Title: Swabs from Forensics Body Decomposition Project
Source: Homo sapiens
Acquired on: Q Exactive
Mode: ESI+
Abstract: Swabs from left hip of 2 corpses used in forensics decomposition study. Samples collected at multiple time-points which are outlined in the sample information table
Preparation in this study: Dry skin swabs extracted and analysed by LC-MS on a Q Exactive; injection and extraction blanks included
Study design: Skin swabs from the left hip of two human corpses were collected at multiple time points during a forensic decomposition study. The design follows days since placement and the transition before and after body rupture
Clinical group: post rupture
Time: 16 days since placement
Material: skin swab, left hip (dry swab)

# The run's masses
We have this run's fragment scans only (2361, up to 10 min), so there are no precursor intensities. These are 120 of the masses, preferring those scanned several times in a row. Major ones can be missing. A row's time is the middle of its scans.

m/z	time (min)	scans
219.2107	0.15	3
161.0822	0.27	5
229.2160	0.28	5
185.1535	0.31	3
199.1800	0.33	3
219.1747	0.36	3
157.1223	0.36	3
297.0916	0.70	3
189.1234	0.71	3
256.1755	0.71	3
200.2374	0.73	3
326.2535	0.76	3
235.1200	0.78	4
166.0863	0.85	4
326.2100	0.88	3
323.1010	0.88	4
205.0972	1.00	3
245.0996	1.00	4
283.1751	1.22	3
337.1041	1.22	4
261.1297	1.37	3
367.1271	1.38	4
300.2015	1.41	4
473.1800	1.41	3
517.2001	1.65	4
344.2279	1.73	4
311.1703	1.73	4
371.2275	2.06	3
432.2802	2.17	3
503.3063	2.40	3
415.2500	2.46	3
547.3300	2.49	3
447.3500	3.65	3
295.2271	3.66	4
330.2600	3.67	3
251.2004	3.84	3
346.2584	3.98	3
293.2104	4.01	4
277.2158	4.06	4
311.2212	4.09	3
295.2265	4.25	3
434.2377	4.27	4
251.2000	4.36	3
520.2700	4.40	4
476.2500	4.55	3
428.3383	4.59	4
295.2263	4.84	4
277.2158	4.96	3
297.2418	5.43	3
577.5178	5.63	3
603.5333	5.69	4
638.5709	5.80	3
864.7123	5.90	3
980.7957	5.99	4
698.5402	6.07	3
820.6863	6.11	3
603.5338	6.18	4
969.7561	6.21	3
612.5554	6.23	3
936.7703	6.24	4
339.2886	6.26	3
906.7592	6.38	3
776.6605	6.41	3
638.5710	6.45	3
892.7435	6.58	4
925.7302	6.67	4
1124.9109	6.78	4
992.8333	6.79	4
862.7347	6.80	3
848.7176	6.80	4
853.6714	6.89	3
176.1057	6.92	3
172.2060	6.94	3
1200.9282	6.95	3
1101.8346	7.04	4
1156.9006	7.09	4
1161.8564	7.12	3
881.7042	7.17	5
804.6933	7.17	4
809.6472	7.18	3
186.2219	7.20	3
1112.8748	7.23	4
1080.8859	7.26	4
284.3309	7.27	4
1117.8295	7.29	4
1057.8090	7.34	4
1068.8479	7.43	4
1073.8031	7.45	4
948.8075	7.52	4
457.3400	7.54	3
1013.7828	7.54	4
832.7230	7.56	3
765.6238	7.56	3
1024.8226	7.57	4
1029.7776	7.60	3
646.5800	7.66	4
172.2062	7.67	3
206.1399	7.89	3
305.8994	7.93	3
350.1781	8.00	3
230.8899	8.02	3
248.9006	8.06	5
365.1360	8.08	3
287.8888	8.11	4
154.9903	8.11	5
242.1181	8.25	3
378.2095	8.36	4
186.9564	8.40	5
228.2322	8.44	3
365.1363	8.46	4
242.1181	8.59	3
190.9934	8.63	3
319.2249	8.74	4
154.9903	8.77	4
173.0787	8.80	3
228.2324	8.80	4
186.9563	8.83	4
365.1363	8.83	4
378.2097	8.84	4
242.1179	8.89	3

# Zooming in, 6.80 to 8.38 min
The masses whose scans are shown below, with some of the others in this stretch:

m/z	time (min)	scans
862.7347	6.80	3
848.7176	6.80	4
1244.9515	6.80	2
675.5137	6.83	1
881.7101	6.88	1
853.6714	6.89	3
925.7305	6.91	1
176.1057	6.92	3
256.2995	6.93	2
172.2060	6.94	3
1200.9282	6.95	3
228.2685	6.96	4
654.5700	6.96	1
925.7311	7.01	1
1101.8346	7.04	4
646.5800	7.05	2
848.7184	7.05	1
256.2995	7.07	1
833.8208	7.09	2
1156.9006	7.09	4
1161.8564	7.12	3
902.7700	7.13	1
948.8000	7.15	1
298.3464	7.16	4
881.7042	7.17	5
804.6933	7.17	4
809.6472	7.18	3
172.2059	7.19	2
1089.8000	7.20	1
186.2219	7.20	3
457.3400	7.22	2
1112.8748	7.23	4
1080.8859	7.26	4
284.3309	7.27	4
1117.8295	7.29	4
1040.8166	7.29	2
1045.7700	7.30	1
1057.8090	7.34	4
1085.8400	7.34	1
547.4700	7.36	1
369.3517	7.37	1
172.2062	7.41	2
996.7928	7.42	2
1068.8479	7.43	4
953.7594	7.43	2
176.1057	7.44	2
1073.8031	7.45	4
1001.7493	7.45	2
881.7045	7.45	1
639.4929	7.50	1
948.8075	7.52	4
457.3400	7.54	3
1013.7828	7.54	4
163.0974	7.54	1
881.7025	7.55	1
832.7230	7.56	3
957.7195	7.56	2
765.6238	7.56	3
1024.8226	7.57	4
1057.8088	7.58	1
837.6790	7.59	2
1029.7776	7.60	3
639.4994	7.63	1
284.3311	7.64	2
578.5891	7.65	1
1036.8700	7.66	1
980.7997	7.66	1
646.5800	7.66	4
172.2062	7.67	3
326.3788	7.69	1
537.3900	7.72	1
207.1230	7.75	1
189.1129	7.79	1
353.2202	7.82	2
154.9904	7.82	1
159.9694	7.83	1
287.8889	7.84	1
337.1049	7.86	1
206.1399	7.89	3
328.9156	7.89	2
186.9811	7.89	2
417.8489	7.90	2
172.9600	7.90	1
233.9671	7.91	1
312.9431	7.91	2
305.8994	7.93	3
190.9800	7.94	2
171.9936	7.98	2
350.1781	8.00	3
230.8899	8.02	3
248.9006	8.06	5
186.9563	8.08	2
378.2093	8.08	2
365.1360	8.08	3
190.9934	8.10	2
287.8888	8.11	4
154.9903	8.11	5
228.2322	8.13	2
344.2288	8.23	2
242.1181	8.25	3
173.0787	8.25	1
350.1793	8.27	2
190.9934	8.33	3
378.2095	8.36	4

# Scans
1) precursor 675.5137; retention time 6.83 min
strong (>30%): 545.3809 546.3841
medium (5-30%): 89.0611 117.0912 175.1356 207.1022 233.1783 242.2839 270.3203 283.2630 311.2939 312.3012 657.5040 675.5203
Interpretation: Tentative composition C39H72NaO7+.
Peak formulas, by exact mass:
- 117.0912 = C6H13O2+
- 207.1022 = C12H15O3+
- 283.2630 = C18H35O2+
- 311.2939 = C20H39O2+
- 545.3809 = C31H54NaO6+ (C8H18O lost)
- 657.5040 = C39H70NaO6+ (H2O lost)
- 675.5203 = precursor

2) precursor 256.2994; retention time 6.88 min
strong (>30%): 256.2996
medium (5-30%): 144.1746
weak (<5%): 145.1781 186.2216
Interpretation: Composition C17H38N+; not identified further. Confidence 1.00. Class: Organonitrogen compounds.
Peak formulas, by exact mass:
- 144.1746 = C9H22N+ (C8H16 lost)
- 186.2216 = C12H28N+ (C5H10 lost)
- 256.2996 = precursor

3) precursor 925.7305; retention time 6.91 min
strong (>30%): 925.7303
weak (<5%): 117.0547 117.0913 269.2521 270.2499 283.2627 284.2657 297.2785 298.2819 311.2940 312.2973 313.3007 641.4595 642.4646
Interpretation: By mass alone: 117.0913 C6H13O2+, 117.0547 C5H9O3+. No formula scored well. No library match.

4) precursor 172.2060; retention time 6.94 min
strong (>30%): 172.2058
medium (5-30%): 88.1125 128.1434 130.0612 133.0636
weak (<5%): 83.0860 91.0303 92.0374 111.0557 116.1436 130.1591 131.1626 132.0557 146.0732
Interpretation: Tentative composition C11H26N+. This spectrum alone may not be enough to confirm it. Confidence 0.84.
Peak formulas, by exact mass:
- 83.0860 = C6H11+
- 88.1125 = C5H14N+ (C6H12 lost)
- 116.1436 = C7H18N+ (C4H8 lost)
- 128.1434 = C8H18N+ (C3H8 lost)
- 130.1591 = C8H20N+ (C3H6 lost)
- 172.2058 = precursor

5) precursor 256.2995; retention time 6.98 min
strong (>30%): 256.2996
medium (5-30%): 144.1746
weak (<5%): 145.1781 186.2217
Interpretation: Composition C17H38N+; not identified further. Confidence 1.00. Class: Organonitrogen compounds.
Peak formulas, by exact mass:
- 144.1746 = C9H22N+ (C8H16 lost)
- 186.2217 = C12H28N+ (C5H10 lost)
- 256.2996 = precursor

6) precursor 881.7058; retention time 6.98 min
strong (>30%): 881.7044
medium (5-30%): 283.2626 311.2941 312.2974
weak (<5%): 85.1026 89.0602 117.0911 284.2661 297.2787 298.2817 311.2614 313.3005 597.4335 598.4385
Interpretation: Tentative composition C50H98NaO10+. A better scan would help confirm this. Confidence 0.72.
Peak formulas, by exact mass:
- 117.0911 = C6H13O2+
- 283.2626 = C18H35O2+
- 297.2787 = C19H37O2+
- 311.2941 = C20H39O2+
- 597.4335 = C32H62NaO8+
- 881.7044 = precursor
Ranked candidates for C50H98O10 [M+Na]+:
- CCCCCCCCCCCCCCCCCC(=O)OCCOCCOCCOCCOCCOCCOCCOC(=O)CCCCCCCCCCCCCCCCC, p=0.28
- CCCCCCCCCCCCCCCCCC(=O)OCC(COCCOCCOCCOCCOCCOC)OC(=O)CCCCCCCCCCCCCCCCC, p=0.03
- other, p=0.69

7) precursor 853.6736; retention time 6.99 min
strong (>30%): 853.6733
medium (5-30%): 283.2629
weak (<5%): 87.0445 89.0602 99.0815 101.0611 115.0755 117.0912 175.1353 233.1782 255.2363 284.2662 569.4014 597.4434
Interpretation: [M+Na]+ of C48H94O10; a weak lead is CCCCCCCCCCCCCCCCCC(=O)OCCOCCOCCOCCOCCOCCOCCOC(=O)CCCCCCCCCCCCCCC or something close to it. Confidence 0.64.
Peak formulas, by exact mass:
- 87.0445 = C4H7O2+
- 99.0815 = C6H11O+
- 115.0755 = C6H11O2+
- 117.0912 = C6H13O2+
- 283.2629 = C18H35O2+
- 569.4014 = C30H58NaO8+
- 853.6733 = precursor

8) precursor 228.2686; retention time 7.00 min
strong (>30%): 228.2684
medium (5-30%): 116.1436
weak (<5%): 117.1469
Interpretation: Composition C15H34N+; not identified further. Confidence 1.00. Class: Organonitrogen compounds.
Peak formulas, by exact mass:
- 116.1436 = C7H18N+ (C8H16 lost)
- 228.2684 = precursor

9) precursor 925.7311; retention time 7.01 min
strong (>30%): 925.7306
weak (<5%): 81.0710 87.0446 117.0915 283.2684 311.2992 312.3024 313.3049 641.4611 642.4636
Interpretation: By mass alone: 117.0915 C6H13O2+, 87.0446 C4H7O2+, 81.0710 C6H9+. No formula scored well. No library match.

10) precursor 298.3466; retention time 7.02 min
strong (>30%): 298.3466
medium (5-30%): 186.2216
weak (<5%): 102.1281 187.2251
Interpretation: Composition C20H44N+; not identified further. Confidence 0.97. Class: Organonitrogen compounds.
Peak formulas, by exact mass:
- 102.1281 = C6H16N+ (C14H28 lost)
- 186.2216 = C12H28N+ (C8H16 lost)
- 298.3466 = precursor

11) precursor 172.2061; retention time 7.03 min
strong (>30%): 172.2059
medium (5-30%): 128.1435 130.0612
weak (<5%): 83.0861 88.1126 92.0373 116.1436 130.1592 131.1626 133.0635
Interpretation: Likely formula C11H25N ([M+H]+, ion C11H26N+). Confidence 0.92. Class: Organonitrogen compounds.
Peak formulas, by exact mass:
- 83.0861 = C6H11+
- 88.1126 = C5H14N+ (C6H12 lost)
- 116.1436 = C7H18N+ (C4H8 lost)
- 128.1435 = C8H18N+ (C3H8 lost)
- 130.1592 = C8H20N+ (C3H6 lost)
- 172.2059 = precursor

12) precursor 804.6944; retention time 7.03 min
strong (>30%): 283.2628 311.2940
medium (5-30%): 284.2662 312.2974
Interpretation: Likely CCCCCCCCCCCCCCCCCC(=O)OCCOCCOCCOCCOCCOCCOC(=O)CCCCCCCCCCCCCCC or a close isomer (C46H90O9, [M+NH4]+). Confidence 0.73.
Peak formulas, by exact mass:
- 283.2628 = C18H35O2+
- 311.2940 = C20H39O2+

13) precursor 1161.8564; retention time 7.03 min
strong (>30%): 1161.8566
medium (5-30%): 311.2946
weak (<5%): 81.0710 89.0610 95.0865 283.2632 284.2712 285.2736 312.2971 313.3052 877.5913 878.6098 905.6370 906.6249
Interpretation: By mass alone: 95.0865 C7H11+, 81.0710 C6H9+. No formula scored well. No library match.

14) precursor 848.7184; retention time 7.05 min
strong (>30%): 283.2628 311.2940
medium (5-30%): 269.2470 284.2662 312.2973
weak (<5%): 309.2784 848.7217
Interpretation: Likely CCCCCCCCCCCCCCCCCC(=O)OCCOCCOCCOCCOCCOCCOCCOC(=O)CCCCCCCCCCCCCCC or a close isomer (C48H94O10, [M+NH4]+). Confidence 0.74. Class: Glycerolipids.
Peak formulas, by exact mass:
- 269.2470 = C17H33O2+
- 283.2628 = C18H35O2+
- 309.2784 = C20H37O2+
- 311.2940 = C20H39O2+
- 848.7217 = precursor

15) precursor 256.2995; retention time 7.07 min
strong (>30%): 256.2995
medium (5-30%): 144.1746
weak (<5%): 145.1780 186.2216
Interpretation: Composition C17H38N+; not identified further. Confidence 1.00. Class: Organonitrogen compounds.
Peak formulas, by exact mass:
- 144.1746 = C9H22N+ (C8H16 lost)
- 186.2216 = C12H28N+ (C5H10 lost)
- 256.2995 = precursor

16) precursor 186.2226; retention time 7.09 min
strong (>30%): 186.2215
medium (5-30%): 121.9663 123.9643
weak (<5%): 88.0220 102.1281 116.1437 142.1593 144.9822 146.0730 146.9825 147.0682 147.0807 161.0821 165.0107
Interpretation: Tentative composition C12H28N+. Possibly formed in the source.

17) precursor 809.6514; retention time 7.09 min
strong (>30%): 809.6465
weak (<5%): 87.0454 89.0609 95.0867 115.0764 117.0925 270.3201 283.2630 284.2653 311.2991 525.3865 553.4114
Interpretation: Elutes with scan 12, and the two masses fit one molecule, C46H90O9, as [M+NH4]+ there and [M+Na]+ here. So this ion is probably C46H90NaO9+.
Peak formulas, by exact mass:
- 95.0867 = C7H11+
- 115.0764 = C6H11O2+
- 283.2630 = C18H35O2+
- 553.4114 = C30H58NaO7+
- 809.6465 = precursor

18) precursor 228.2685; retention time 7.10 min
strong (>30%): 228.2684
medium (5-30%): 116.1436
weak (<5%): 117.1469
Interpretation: Composition C15H34N+; not identified further. Confidence 1.00. Class: Organonitrogen compounds.
Peak formulas, by exact mass:
- 116.1436 = C7H18N+ (C8H16 lost)
- 228.2684 = precursor

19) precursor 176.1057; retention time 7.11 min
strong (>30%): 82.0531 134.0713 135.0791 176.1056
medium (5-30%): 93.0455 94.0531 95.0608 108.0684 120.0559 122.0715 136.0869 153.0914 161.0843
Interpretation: By mass alone: 136.0869 C7H10N3+, 134.0713 C7H8N3+. No formula scored well. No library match.

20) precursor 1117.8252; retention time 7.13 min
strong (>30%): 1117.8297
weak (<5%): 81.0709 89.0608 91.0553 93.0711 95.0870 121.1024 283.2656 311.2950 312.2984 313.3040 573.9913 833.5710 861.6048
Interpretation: By mass alone: 91.0553 C7H7+, 89.0608 C4H9O2+, 81.0709 C6H9+. No formula scored well. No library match.

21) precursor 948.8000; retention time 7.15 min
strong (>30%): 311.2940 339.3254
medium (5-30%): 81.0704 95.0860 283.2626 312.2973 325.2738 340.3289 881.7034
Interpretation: By mass alone: 95.0860 C7H11+, 81.0704 C6H9+. No formula scored well. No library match.

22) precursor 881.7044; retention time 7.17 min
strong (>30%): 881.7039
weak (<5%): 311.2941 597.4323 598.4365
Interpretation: Tentative composition C50H98NaO10+. A better scan would help confirm this. Confidence 0.72.
Peak formulas, by exact mass:
- 311.2941 = C20H39O2+
- 597.4323 = C32H62NaO8+
- 881.7039 = precursor
Ranked candidates for C50H98O10 [M+Na]+:
- CCCCCCCCCCCCCCCCCC(=O)OCCOCCOCCOCCOCCOCCOCCOC(=O)CCCCCCCCCCCCCCCCC, p=0.28
- CCCCCCCCCCCCCCCCCC(=O)OCC(COCCOCCOCCOCCOCCOC)OC(=O)CCCCCCCCCCCCCCCCC, p=0.03
- other, p=0.69

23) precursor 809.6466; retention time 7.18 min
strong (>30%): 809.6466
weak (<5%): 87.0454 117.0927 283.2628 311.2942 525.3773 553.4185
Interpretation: Comes out with scan 12, and together they fit one molecule, C46H90O9, as [M+NH4]+ there and [M+Na]+ here. [M+Na]+ of C46H90O9; a weak lead is CCCCCCCCCCCCCCCCCC(=O)OCCOCCOCCOCCOCCOCCOC(=O)CCCCCCCCCCCCCCC or something close to it. Another ion of the same compound would help confirm this. Confidence 0.68.
Peak formulas, by exact mass:
- 283.2628 = C18H35O2+
- 311.2942 = C20H39O2+
- 525.3773 = C28H54NaO7+
- 809.6466 = precursor

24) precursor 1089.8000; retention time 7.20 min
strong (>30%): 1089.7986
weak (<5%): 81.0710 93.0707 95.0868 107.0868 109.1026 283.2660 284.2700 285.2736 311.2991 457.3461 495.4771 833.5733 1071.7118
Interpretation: By mass alone: 93.0707 C7H9+, 81.0710 C6H9+. No formula scored well. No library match.

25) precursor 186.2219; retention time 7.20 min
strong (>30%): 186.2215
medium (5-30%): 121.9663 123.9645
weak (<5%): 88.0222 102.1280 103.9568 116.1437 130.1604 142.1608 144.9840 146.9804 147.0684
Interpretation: Tentative composition C12H28N+. Possibly formed in the source.

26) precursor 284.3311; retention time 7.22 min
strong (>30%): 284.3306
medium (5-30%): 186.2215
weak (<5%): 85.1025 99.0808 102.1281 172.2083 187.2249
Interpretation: Tentative composition C19H42N+. This spectrum alone may not be enough to confirm it. Confidence 0.63.
Peak formulas, by exact mass:
- 102.1281 = C6H16N+ (C13H26 lost)
- 186.2215 = C12H28N+ (C7H14 lost)
- 284.3306 = precursor

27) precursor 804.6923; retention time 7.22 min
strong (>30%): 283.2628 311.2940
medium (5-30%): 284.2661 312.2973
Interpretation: Likely CCCCCCCCCCCCCCCCCC(=O)OCCOCCOCCOCCOCCOCCOC(=O)CCCCCCCCCCCCCCC or a close isomer (C46H90O9, [M+NH4]+). Confidence 0.73.
Peak formulas, by exact mass:
- 283.2628 = C18H35O2+
- 311.2940 = C20H39O2+

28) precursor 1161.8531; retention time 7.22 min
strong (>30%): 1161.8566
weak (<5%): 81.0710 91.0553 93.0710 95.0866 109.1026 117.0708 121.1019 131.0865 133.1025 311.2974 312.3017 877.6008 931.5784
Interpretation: By mass alone: 131.0865 C10H11+, 121.1019 C9H13+, 117.0708 C9H9+, 95.0866 C7H11+, 93.0710 C7H9+, 91.0553 C7H7+. No formula scored well. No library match.

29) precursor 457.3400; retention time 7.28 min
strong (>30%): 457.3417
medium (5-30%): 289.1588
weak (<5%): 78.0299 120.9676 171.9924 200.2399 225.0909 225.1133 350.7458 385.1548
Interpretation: Tentative composition C24H51NaO4P+. A better scan would help confirm this.

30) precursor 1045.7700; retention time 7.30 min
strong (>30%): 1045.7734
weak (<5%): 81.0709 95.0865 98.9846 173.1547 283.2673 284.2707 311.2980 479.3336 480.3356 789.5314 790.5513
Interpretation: By mass alone: 173.1547 C10H21O2+, 95.0865 C7H11+, 81.0709 C6H9+. No formula scored well. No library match.

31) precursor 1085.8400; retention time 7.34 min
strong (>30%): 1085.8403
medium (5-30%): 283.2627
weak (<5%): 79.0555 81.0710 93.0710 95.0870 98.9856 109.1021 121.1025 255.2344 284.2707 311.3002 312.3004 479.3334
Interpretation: By mass alone: 109.1021 C8H13+, 93.0710 C7H9+, 81.0710 C6H9+. No formula scored well. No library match.

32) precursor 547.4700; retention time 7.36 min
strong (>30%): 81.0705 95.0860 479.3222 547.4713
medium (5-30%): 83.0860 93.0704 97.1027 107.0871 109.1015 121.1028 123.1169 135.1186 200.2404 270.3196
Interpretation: By mass alone: 123.1169 C9H15+, 109.1015 C8H13+, 95.0860 C7H11+, 93.0704 C7H9+, 83.0860 C6H11+, 81.0705 C6H9+. No formula scored well. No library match.

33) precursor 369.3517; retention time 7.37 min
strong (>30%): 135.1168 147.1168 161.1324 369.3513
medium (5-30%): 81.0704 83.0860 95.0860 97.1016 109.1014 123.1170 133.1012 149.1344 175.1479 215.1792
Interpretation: Composition C27H45+; not identified further. Confidence 1.00. Class: Steroids and steroid derivatives.
Peak formulas, by exact mass:
- 81.0704 = C6H9+
- 83.0860 = C6H11+
- 95.0860 = C7H11+
- 97.1016 = C7H13+
- 109.1014 = C8H13+
- 123.1170 = C9H15+
- 135.1168 = C10H15+
- 147.1168 = C11H15+
- 161.1324 = C12H17+
- 175.1479 = C13H19+ (C14H26 lost)
- 215.1792 = C16H23+ (C11H22 lost)
- 369.3513 = precursor

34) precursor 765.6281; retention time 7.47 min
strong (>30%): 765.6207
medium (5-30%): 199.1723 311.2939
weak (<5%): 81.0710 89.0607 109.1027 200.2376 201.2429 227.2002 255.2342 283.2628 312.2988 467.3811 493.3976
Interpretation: By mass alone: 89.0607 C4H9O2+. No formula scored well. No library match.

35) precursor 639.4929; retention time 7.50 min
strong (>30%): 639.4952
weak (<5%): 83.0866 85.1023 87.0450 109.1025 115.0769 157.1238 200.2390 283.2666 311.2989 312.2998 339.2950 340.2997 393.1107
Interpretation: By mass alone: 87.0450 C4H7O2+, 85.1023 C6H13+, 83.0866 C6H11+. No formula scored well. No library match.

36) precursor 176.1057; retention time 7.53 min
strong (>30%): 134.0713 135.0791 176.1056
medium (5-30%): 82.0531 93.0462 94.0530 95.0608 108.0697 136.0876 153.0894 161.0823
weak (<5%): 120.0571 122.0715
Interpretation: By mass alone: 134.0713 C7H8N3+. No formula scored well. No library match.

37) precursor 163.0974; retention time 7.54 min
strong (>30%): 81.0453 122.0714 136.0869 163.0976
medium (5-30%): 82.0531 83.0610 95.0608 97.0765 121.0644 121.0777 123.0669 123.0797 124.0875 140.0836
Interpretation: Composition C8H11N4+; not identified further. Confidence 1.00.
Peak formulas, by exact mass:
- 81.0453 = C4H5N2+ (C4H6N2 lost)
- 83.0610 = C4H7N2+ (C4H4N2 lost)
- 95.0608 = C5H7N2+ (C3H4N2 lost)
- 97.0765 = C5H9N2+ (C3H2N2 lost)
- 122.0714 = C6H8N3+ (C2H3N lost)
- 123.0669 = C5H7N4+ (C3H4 lost)
- 123.0797 = C6H9N3+•
- 124.0875 = C6H10N3+ (C2HN lost)
- 136.0869 = C7H10N3+ (HCN lost)
- 163.0976 = precursor

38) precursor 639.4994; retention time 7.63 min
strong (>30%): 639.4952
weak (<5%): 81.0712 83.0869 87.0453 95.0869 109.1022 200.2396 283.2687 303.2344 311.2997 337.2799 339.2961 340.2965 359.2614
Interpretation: By mass alone: 109.1022 C8H13+. No formula scored well. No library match.

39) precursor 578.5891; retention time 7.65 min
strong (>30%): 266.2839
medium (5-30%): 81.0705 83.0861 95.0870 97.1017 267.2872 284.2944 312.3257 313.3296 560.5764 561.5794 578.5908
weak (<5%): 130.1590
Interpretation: Level 3: related to Cer 40:1;O2, with -C2H4O (-44.0262 Da). 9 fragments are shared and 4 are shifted. Likely C38H75NO2, observed as [M+H]+. The formula is firmer than the structure.
Peak formulas, by exact mass:
- 97.1017 = C7H13+
- 266.2839 = C18H36N+
- 284.2944 = C18H38NO+
- 312.3257 = C20H42NO+
- 560.5764 = C38H74NO+ (H2O lost)
- 578.5908 = precursor

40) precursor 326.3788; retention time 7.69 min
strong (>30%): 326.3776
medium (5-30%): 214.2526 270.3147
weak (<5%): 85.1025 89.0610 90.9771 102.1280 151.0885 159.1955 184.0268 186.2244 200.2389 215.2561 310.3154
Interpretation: Composition C22H48N+; not identified further. Confidence 0.92. Class: Organonitrogen compounds.
Peak formulas, by exact mass:
- 102.1280 = C6H16N+
- 214.2526 = C14H32N+ (C8H16 lost)
- 270.3147 = C18H40N+ (C4H8 lost)
- 326.3776 = precursor

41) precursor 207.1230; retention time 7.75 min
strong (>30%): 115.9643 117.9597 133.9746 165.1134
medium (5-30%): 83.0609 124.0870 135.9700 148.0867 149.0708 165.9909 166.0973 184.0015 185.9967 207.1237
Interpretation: Tentative composition C10H15N4O+. This spectrum alone may not be enough to confirm it. Some main peaks are unassigned, so the spectrum may be mixed.

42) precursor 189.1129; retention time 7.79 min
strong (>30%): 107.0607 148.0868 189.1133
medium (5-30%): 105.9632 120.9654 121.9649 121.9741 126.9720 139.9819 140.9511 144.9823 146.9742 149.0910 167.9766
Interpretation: Composition C10H13N4+; not identified further. Confidence 1.00.
Peak formulas, by exact mass:
- 107.0607 = C6H7N2+ (C4H6N2 lost)
- 148.0868 = C8H10N3+ (C2H3N lost)
- 189.1133 = precursor

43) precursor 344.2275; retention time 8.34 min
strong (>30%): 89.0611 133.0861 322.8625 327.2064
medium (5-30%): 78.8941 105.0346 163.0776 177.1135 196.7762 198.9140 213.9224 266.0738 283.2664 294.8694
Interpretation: Tentative composition C14H34NO8+. This spectrum alone may not be enough to confirm it.

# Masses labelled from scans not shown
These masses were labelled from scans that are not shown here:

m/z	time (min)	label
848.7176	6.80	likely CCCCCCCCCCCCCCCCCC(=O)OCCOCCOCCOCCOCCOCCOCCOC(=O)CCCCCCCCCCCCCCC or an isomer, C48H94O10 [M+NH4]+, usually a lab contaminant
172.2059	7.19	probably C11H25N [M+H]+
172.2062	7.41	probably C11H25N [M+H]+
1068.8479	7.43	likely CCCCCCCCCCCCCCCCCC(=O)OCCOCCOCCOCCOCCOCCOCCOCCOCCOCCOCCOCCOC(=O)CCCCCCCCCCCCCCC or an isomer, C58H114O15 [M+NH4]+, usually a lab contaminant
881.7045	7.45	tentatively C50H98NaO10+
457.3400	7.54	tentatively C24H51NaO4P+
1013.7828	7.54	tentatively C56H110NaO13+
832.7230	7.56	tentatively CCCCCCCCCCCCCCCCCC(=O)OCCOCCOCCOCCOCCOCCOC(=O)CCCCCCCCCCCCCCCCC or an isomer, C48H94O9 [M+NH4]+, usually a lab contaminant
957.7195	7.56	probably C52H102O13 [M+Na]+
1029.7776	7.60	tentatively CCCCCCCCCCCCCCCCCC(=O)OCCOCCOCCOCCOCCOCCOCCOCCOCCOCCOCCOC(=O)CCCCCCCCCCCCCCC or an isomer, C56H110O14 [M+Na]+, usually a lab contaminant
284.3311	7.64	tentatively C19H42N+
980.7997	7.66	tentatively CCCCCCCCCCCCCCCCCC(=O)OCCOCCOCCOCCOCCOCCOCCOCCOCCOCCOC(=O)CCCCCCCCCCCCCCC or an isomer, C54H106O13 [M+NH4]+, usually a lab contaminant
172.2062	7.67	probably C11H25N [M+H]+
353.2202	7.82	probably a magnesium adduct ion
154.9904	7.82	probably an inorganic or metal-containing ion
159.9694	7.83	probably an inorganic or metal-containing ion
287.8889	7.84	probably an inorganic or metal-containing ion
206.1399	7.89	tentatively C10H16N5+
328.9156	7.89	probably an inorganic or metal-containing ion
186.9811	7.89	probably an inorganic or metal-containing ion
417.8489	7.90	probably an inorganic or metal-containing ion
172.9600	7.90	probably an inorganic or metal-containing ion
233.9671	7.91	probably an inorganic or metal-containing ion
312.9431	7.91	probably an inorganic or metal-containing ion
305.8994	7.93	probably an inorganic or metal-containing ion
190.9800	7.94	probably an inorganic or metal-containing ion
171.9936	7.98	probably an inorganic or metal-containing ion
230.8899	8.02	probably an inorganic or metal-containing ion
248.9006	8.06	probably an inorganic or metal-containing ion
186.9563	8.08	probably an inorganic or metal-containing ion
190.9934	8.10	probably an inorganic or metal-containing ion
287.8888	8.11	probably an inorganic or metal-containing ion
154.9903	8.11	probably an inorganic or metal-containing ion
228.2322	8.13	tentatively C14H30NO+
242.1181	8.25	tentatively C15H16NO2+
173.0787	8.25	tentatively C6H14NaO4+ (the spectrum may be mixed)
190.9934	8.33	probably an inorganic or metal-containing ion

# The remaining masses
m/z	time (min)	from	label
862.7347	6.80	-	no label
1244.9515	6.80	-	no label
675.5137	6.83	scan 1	tentatively C39H72NaO7+
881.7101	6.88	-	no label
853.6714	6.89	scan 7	tentatively CCCCCCCCCCCCCCCCCC(=O)OCCOCCOCCOCCOCCOCCOCCOC(=O)CCCCCCCCCCCCCCC or an isomer, C48H94O10 [M+Na]+, usually a lab contaminant
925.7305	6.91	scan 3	no label
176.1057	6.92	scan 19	no label
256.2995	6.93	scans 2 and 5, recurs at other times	C17H38N+ (perhaps background, or a peak's tail)
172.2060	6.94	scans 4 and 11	probably C11H25N [M+H]+
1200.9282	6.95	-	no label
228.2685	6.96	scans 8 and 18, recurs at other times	C15H34N+ (perhaps background, or a peak's tail)
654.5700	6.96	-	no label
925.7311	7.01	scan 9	no label
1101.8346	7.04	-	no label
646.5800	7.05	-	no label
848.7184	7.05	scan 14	likely CCCCCCCCCCCCCCCCCC(=O)OCCOCCOCCOCCOCCOCCOCCOC(=O)CCCCCCCCCCCCCCC or an isomer, C48H94O10 [M+NH4]+, usually a lab contaminant
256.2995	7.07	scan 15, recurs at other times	C17H38N+ (perhaps background, or a peak's tail)
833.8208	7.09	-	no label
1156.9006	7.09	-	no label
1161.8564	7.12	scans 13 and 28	no label
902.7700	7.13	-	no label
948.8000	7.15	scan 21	no label
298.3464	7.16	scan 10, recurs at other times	C20H44N+ (perhaps background, or a peak's tail)
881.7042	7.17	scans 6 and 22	tentatively C50H98NaO10+
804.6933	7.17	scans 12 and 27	likely CCCCCCCCCCCCCCCCCC(=O)OCCOCCOCCOCCOCCOCCOC(=O)CCCCCCCCCCCCCCC or an isomer, C46H90O9 [M+NH4]+, usually a lab contaminant
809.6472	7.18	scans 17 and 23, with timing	probably [M+Na]+ of the molecule that gives 804.6933 (C46H90O9), usually a lab contaminant
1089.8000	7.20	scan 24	no label
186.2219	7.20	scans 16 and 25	tentatively C12H28N+
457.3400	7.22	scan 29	tentatively C24H51NaO4P+
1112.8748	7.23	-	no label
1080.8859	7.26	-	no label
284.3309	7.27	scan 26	tentatively C19H42N+
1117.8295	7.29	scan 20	no label
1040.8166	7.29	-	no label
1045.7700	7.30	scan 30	no label
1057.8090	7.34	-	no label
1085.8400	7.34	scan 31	no label
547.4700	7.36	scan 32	no label
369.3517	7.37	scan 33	C27H45+
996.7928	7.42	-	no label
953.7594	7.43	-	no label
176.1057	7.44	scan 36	no label
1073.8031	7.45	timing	probably [M+Na]+ of the molecule that gives 1068.8479 (C58H114O15), usually a lab contaminant
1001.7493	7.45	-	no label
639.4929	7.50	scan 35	no label
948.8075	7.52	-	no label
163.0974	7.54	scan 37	C8H11N4+
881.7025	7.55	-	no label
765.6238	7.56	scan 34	no label
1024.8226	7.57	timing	probably [M+NH4]+ of the molecule that gives 1029.7776 (C56H110O14), usually a lab contaminant
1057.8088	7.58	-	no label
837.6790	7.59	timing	probably [M+Na]+ of the molecule that gives 832.7230 (C48H94O9), usually a lab contaminant
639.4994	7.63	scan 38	no label
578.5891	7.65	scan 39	probably C38H75NO2 [M+H]+
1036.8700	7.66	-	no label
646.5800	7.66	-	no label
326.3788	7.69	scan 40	C22H48N+
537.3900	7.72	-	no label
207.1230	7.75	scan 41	tentatively C10H15N4O+ (the spectrum may be mixed)
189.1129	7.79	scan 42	C10H13N4+
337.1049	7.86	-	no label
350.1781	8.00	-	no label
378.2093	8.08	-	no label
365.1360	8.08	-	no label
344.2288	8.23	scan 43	tentatively C14H34NO8+
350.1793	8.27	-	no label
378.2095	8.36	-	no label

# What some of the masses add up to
- At 7.17 min, 2 masses probably come from one molecule, likely CCCCCCCCCCCCCCCCCC(=O)OCCOCCOCCOCCOCCOCCOC(=O)CCCCCCCCCCCCCCC or an isomer (C46H90O9), usually a lab contaminant: 804.6933 [M+NH4]+ and 809.6472 [M+Na]+.
- At 7.43 min, 2 masses probably come from one molecule, likely CCCCCCCCCCCCCCCCCC(=O)OCCOCCOCCOCCOCCOCCOCCOCCOCCOCCOCCOCCOC(=O)CCCCCCCCCCCCCCC or an isomer (C58H114O15), usually a lab contaminant: 1068.8479 [M+NH4]+ and 1073.8031 [M+Na]+.
- At 7.56 min, 2 masses probably come from one molecule, tentatively CCCCCCCCCCCCCCCCCC(=O)OCCOCCOCCOCCOCCOCCOC(=O)CCCCCCCCCCCCCCCCC or an isomer (C48H94O9), usually a lab contaminant: 832.7230 [M+NH4]+ and 837.6790 [M+Na]+.
- At 7.60 min, 2 masses probably come from one molecule, tentatively CCCCCCCCCCCCCCCCCC(=O)OCCOCCOCCOCCOCCOCCOCCOCCOCCOCCOCCOC(=O)CCCCCCCCCCCCCCC or an isomer (C56H110O14), usually a lab contaminant: 1029.7776 [M+Na]+ and 1024.8226 [M+NH4]+.